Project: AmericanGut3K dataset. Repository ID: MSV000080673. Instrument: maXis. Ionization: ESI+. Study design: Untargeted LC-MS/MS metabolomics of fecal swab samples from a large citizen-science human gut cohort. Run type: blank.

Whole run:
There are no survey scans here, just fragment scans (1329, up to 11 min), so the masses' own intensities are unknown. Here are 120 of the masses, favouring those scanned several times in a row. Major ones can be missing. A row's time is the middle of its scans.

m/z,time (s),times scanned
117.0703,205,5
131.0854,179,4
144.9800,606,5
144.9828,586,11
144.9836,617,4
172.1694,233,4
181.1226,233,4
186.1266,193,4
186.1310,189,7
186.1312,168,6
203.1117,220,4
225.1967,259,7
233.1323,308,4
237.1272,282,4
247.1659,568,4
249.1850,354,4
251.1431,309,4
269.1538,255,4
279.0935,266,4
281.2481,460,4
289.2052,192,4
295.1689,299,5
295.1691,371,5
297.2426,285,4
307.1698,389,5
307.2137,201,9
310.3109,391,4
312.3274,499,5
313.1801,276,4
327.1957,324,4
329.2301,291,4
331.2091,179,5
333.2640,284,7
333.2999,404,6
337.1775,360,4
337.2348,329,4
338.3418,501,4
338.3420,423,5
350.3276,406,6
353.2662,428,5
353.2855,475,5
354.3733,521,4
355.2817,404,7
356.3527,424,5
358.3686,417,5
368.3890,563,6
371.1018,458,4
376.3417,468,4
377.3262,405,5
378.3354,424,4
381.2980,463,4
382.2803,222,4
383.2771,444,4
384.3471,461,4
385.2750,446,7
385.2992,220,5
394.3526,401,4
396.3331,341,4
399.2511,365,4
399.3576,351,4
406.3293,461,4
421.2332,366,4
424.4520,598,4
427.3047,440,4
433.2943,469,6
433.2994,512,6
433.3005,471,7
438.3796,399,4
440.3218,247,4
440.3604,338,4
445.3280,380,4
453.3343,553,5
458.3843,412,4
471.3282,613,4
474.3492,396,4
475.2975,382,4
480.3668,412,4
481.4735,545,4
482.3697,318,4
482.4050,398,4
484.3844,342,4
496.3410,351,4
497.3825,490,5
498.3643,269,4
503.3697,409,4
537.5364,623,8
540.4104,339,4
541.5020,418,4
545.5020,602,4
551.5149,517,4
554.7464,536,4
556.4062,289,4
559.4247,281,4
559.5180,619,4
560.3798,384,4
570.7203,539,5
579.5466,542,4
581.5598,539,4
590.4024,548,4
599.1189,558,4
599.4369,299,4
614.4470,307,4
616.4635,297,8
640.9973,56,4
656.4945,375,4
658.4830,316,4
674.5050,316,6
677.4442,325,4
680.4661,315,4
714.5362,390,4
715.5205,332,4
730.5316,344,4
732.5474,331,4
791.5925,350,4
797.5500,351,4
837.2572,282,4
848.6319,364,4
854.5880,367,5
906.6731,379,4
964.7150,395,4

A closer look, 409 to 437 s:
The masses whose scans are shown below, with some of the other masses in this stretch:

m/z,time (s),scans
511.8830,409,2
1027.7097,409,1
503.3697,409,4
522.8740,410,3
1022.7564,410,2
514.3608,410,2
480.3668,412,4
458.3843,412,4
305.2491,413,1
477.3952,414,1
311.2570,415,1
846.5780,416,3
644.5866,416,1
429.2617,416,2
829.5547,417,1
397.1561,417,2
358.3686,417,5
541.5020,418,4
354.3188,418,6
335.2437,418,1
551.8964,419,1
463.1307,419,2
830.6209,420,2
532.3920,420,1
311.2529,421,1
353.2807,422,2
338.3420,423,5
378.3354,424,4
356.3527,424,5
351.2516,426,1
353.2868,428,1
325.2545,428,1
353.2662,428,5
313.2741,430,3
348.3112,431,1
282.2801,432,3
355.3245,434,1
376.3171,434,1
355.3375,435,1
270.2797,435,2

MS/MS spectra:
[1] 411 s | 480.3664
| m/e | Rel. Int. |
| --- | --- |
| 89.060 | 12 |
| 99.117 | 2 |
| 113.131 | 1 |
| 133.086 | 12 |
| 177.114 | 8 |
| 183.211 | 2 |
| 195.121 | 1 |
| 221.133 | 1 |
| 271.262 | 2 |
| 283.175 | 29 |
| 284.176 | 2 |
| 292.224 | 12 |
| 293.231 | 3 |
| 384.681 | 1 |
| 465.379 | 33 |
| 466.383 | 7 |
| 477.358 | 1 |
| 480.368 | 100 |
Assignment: Ion formula probably C26H51NNaO5+. Another ion of the same compound would help confirm this.
Fragment ions: m/z 480.368 C26H51NNaO5+ (precursor); m/z 293.231 C15H33O5+ (loss of C11H18NNa); m/z 292.224 C16H31NNaO2+ (loss of C10H20O3); m/z 271.262 C17H35O2+; m/z 183.211 C13H27+; m/z 99.117 C7H15+

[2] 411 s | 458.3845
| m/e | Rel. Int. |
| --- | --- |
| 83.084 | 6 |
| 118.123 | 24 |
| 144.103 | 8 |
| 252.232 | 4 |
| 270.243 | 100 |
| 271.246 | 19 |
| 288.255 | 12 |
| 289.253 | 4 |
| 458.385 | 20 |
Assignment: Ion formula probably C26H52NO5+. This scan alone may not settle the call.
Fragment ions: m/z 458.385 C26H52NO5+ (precursor); m/z 270.243 C16H32NO2+ (loss of C10H20O3); m/z 252.232 C16H30NO+; m/z 144.103 C7H14NO2+; m/z 118.123 C6H16NO+

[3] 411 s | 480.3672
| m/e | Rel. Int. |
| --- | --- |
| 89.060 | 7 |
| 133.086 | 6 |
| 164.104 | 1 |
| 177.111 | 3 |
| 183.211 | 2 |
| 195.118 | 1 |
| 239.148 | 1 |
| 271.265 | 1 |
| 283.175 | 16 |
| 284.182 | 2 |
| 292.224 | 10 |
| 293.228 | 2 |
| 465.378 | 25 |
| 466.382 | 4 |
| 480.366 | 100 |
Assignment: Ion formula probably C26H51NNaO5+. Another ion of the same compound would help confirm this.
Fragment ions: m/z 480.366 C26H51NNaO5+ (precursor); m/z 292.224 C16H31NNaO2+ (loss of C10H20O3); m/z 284.182 C13H27NNaO4+ (loss of C13H24O); m/z 183.211 C13H27+; m/z 164.104 C8H15NNaO+

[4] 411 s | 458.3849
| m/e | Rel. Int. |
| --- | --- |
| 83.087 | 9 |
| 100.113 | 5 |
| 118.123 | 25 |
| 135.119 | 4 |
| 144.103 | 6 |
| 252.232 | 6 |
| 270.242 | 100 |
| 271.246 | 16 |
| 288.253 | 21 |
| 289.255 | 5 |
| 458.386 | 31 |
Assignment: Ion C26H52NO5+, likely [M+H]+ of C26H51NO5; structure open. Likely class: Fatty Acyls.
Fragment ions: m/z 458.386 C26H52NO5+ (precursor); m/z 288.253 C16H34NO3+ (loss of C10H18O2); m/z 270.242 C16H32NO2+ (loss of C10H20O3); m/z 252.232 C16H30NO+; m/z 118.123 C6H16NO+; m/z 100.113 C6H14N+

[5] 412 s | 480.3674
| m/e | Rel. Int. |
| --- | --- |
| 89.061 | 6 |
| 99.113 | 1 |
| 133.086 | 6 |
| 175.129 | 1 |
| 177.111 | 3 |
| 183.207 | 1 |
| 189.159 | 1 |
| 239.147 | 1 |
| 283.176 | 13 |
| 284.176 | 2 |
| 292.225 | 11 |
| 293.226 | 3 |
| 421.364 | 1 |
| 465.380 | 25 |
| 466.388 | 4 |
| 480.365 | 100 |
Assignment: Appears at about the same time as scan 4, and together they fit one molecule, C26H51NO5, as [M+H]+ there and [M+Na]+ here. The ion is then C26H51NNaO5+.
Fragment ions: m/z 480.365 C26H51NNaO5+ (precursor); m/z 292.225 C16H31NNaO2+ (loss of C10H20O3)

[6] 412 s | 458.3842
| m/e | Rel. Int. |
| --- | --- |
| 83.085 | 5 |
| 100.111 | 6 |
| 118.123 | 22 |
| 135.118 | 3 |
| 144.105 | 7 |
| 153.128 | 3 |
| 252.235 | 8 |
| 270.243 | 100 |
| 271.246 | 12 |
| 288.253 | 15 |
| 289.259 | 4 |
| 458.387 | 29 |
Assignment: Ion C26H52NO5+, likely [M+H]+ of C26H51NO5; structure open.
Fragment ions: m/z 458.387 C26H52NO5+ (precursor); m/z 288.253 C16H34NO3+ (loss of C10H18O2); m/z 270.243 C16H32NO2+ (loss of C10H20O3); m/z 118.123 C6H16NO+; m/z 100.111 C6H14N+; m/z 83.085 C6H11+

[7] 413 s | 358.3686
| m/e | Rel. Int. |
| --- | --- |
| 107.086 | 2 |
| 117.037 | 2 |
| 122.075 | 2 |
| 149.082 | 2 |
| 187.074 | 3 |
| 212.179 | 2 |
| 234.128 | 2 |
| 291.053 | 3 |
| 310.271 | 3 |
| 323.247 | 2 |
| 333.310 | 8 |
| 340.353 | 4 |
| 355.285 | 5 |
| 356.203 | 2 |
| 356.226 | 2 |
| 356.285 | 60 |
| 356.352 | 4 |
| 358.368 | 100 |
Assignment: Ion formula probably C22H48NO2+.

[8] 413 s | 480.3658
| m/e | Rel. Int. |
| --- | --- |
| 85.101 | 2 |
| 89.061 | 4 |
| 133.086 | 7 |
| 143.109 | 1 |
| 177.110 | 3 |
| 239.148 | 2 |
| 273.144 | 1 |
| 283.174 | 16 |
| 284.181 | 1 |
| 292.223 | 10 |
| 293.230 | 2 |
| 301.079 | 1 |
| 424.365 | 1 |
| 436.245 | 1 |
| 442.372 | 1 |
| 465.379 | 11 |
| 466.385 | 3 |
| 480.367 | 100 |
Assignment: Comes out with scan 4, and together they fit one molecule, C26H51NO5, as [M+H]+ there and [M+Na]+ here. That would make the ion C26H51NNaO5+.
Fragment ions: m/z 480.367 C26H51NNaO5+ (precursor); m/z 293.230 C15H33O5+ (loss of C11H18NNa); m/z 292.223 C16H31NNaO2+ (loss of C10H20O3); m/z 85.101 C6H13+

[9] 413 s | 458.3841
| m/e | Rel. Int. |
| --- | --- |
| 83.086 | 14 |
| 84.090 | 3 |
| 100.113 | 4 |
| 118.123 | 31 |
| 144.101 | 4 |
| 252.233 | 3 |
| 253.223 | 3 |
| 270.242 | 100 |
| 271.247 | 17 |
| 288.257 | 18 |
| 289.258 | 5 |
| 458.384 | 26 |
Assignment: Ion formula probably C26H52NO5+. This scan alone may not settle the call.
Fragment ions: m/z 458.384 C26H52NO5+ (precursor); m/z 270.242 C16H32NO2+ (loss of C10H20O3); m/z 118.123 C6H16NO+; m/z 100.113 C6H14N+; m/z 83.086 C6H11+

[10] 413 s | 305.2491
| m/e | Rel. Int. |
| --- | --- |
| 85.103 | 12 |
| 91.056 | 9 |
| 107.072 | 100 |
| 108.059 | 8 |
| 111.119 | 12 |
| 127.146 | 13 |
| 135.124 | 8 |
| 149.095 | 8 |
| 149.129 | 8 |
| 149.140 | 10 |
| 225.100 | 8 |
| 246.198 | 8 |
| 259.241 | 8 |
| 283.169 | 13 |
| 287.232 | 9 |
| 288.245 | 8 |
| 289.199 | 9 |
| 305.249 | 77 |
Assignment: Ion formula probably C20H33O2+. The call may need more than this one scan. Some main peaks are unassigned, so the spectrum may be mixed.

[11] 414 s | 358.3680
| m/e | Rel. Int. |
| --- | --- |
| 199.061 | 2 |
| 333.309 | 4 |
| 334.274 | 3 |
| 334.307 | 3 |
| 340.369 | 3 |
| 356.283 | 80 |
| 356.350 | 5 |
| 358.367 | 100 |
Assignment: Ion formula probably C22H48NO2+.

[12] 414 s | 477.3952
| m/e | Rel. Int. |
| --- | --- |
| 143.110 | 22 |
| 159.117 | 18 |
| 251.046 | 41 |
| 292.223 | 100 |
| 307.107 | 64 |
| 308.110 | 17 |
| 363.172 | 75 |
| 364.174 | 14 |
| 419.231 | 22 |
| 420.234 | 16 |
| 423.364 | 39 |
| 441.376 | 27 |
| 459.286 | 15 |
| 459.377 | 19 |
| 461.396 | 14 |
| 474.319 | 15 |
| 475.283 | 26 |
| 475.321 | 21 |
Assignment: Ion formula probably C30H53O4+. Some main peaks are unassigned, so the spectrum may be mixed.

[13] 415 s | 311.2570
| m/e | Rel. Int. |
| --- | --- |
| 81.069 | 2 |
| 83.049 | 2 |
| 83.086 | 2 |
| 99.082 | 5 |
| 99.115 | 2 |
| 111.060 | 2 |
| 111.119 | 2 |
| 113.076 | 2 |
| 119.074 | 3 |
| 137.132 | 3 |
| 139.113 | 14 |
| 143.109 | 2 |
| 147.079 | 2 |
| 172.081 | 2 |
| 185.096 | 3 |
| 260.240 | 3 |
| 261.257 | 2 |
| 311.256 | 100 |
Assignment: Ion formula probably C19H35O3+. This scan alone may not settle the call.

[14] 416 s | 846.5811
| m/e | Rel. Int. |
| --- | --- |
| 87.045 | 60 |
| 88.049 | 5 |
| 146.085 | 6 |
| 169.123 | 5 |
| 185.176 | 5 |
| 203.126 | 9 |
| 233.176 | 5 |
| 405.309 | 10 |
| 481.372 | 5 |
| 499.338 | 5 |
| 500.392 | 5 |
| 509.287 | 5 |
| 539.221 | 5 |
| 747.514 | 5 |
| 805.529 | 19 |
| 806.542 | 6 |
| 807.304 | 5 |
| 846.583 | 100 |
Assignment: Ion formula probably C42H85O16+. What was isolated is the M+1 isotope of that ion.

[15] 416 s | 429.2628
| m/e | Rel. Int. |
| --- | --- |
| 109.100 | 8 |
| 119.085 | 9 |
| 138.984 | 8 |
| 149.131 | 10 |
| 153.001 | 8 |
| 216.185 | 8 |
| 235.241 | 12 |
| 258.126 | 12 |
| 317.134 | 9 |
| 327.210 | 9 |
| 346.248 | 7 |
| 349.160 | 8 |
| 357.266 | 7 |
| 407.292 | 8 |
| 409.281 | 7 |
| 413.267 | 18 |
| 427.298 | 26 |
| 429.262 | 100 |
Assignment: Fragments with one fitting formula: 119.085 C9H11+. Formula: undetermined. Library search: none.

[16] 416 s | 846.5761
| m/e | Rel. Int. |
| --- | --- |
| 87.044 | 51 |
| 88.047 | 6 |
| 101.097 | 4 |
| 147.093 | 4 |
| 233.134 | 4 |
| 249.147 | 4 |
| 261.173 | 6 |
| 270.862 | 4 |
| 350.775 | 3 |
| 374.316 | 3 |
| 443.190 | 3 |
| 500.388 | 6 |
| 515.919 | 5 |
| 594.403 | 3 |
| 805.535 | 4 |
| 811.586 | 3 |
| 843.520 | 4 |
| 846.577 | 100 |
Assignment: Fragments with one fitting formula: 87.044 C4H7O2+. Formula: undetermined. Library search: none.

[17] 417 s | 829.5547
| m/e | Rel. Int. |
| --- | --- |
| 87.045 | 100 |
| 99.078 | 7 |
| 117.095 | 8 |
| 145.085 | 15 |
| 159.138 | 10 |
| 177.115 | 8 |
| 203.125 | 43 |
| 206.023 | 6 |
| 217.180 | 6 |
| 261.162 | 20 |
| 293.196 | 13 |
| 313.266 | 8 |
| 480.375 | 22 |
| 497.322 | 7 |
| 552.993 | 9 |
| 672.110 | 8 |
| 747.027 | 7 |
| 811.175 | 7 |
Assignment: Fragments with one fitting formula: 159.138 C9H19O2+, 87.045 C4H7O2+. Formula: undetermined. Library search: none.

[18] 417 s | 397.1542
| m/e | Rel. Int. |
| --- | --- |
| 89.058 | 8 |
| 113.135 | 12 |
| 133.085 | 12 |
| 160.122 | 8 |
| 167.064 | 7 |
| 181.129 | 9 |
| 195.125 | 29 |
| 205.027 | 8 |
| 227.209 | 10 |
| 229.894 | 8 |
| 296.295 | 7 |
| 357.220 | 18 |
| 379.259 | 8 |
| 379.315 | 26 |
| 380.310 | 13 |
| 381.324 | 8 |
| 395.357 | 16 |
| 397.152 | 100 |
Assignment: Formula: undetermined. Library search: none.

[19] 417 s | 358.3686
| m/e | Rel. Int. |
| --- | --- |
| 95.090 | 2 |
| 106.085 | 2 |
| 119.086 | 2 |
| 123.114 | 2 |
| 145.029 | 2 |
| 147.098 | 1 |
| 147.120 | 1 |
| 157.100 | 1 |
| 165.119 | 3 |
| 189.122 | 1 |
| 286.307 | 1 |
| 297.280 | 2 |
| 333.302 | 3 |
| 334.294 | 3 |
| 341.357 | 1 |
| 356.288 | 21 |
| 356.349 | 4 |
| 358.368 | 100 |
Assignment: Ion formula probably C22H48NO2+.

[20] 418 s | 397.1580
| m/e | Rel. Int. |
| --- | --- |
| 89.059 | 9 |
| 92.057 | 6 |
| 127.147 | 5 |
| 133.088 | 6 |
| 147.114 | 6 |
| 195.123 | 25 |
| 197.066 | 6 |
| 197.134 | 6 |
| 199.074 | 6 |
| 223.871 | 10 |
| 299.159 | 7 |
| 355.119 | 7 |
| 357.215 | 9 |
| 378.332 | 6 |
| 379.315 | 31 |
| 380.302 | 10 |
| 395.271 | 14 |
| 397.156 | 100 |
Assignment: Fragments with one fitting formula: 127.147 C9H19+, 89.059 C4H9O2+. Possible markers: 89.059 (polyethylene glycol unit). Formula: undetermined. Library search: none.

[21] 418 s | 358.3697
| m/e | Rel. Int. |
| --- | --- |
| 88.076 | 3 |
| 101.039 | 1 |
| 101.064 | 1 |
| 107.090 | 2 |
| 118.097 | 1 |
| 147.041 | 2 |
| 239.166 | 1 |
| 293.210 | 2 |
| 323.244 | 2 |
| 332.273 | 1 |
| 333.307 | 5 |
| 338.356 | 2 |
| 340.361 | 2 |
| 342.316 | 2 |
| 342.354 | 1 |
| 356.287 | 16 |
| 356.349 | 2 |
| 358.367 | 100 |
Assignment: Fragments with one fitting formula: 118.097 C4H12N3O+, 101.039 C8H5+, 88.076 C4H10NO+. Formula: undetermined. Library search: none.

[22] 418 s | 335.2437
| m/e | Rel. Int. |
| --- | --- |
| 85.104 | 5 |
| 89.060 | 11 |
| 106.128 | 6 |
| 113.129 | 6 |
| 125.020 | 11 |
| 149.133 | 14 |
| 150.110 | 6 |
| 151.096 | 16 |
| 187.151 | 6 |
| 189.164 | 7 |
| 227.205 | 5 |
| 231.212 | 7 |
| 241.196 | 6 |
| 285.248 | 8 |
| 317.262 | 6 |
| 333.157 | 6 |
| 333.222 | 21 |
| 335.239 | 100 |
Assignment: Fragments with one fitting formula: 89.060 C4H9O2+. Possible markers: 89.060 (polyethylene glycol unit). Formula: undetermined. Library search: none.

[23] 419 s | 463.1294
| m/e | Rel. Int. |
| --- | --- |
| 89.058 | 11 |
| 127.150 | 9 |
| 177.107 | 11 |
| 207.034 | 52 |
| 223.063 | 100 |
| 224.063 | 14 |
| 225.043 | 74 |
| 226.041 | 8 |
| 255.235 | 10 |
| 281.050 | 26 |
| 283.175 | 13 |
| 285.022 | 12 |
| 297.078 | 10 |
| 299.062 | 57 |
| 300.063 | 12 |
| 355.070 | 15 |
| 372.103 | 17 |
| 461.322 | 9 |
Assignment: Formula: undetermined. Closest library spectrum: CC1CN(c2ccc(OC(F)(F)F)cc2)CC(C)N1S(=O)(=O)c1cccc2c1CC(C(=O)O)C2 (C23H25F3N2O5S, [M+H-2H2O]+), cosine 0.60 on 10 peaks; too weak to name it.

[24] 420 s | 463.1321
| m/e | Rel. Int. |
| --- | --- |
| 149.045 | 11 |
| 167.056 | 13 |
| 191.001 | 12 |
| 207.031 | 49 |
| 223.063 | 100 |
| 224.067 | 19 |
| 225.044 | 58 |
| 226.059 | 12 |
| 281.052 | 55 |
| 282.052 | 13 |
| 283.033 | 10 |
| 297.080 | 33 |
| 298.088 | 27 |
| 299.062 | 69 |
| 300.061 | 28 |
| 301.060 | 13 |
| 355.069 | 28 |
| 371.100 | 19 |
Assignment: Formula: undetermined. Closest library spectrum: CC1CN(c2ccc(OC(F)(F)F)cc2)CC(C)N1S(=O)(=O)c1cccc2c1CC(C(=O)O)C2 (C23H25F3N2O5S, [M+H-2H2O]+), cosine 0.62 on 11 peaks; too weak to name it.

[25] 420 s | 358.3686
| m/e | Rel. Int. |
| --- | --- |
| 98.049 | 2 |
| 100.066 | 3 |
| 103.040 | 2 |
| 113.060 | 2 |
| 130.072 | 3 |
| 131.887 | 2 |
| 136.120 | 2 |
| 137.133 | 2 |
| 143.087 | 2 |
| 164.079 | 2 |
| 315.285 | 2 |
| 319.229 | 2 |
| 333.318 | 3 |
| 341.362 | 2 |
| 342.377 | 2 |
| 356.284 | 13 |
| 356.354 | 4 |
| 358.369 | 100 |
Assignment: Ion formula probably C22H48NO2+.

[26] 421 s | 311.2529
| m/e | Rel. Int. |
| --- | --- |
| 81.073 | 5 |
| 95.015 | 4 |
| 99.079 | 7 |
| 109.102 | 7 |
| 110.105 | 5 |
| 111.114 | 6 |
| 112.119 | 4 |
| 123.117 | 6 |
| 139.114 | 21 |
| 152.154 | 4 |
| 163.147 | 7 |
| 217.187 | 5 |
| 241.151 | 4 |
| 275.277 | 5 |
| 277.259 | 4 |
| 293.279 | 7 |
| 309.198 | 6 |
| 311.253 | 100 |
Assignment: Precursor loses HCl to 275.277. Fragments with one fitting formula: 123.117 C9H15+, 109.102 C8H13+. Formula: undetermined. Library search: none.

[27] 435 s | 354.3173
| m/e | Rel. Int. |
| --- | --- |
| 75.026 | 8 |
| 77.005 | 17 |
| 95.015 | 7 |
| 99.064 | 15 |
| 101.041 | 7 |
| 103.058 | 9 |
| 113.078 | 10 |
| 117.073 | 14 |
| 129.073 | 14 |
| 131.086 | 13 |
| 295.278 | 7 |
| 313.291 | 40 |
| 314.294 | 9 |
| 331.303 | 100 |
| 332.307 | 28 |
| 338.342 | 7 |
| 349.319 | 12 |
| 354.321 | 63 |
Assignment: Fragments with one fitting formula: 131.086 C10H11+. Formula: undetermined. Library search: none.

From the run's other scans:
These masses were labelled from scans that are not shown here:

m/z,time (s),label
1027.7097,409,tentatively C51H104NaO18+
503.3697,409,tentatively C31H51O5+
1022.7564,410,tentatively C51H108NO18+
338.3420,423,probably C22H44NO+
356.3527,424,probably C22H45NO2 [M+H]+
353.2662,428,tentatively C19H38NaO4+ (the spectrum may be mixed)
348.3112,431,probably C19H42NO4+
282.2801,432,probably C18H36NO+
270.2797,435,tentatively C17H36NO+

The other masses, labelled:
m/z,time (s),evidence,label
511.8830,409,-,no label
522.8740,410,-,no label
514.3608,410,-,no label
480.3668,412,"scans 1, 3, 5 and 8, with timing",probably [M+Na]+ of the molecule that gives 458.3843 (C26H51NO5)
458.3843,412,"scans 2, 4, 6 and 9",probably C26H51NO5 [M+H]+
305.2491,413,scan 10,tentatively C20H33O2+ (the spectrum may be mixed)
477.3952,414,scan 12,tentatively C30H53O4+ (the spectrum may be mixed)
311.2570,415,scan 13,tentatively C19H35O3+
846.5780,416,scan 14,perhaps an isotope peak of C42H85O16+
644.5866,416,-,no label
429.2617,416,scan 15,no label
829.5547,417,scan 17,no label
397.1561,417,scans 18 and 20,no label
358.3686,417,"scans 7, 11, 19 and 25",tentatively C22H48NO2+
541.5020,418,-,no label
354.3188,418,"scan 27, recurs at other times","no label (perhaps background, or a peak's tail)"
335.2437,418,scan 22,no label
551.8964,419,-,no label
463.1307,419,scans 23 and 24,no label
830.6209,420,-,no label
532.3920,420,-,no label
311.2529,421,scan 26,no label
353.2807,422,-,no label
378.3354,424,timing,probably [M+Na]+ of the molecule that gives 356.3527 (C22H45NO2)
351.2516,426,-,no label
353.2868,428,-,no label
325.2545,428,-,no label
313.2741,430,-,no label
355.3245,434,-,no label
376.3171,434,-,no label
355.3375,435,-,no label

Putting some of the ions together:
- At 412 s, 2 masses probably come from one molecule, C26H51NO5: 458.3843 [M+H]+ and 480.3668 [M+Na]+.
- At 424 s, 2 masses probably come from one molecule, C22H45NO2: 356.3527 [M+H]+ and 378.3354 [M+Na]+.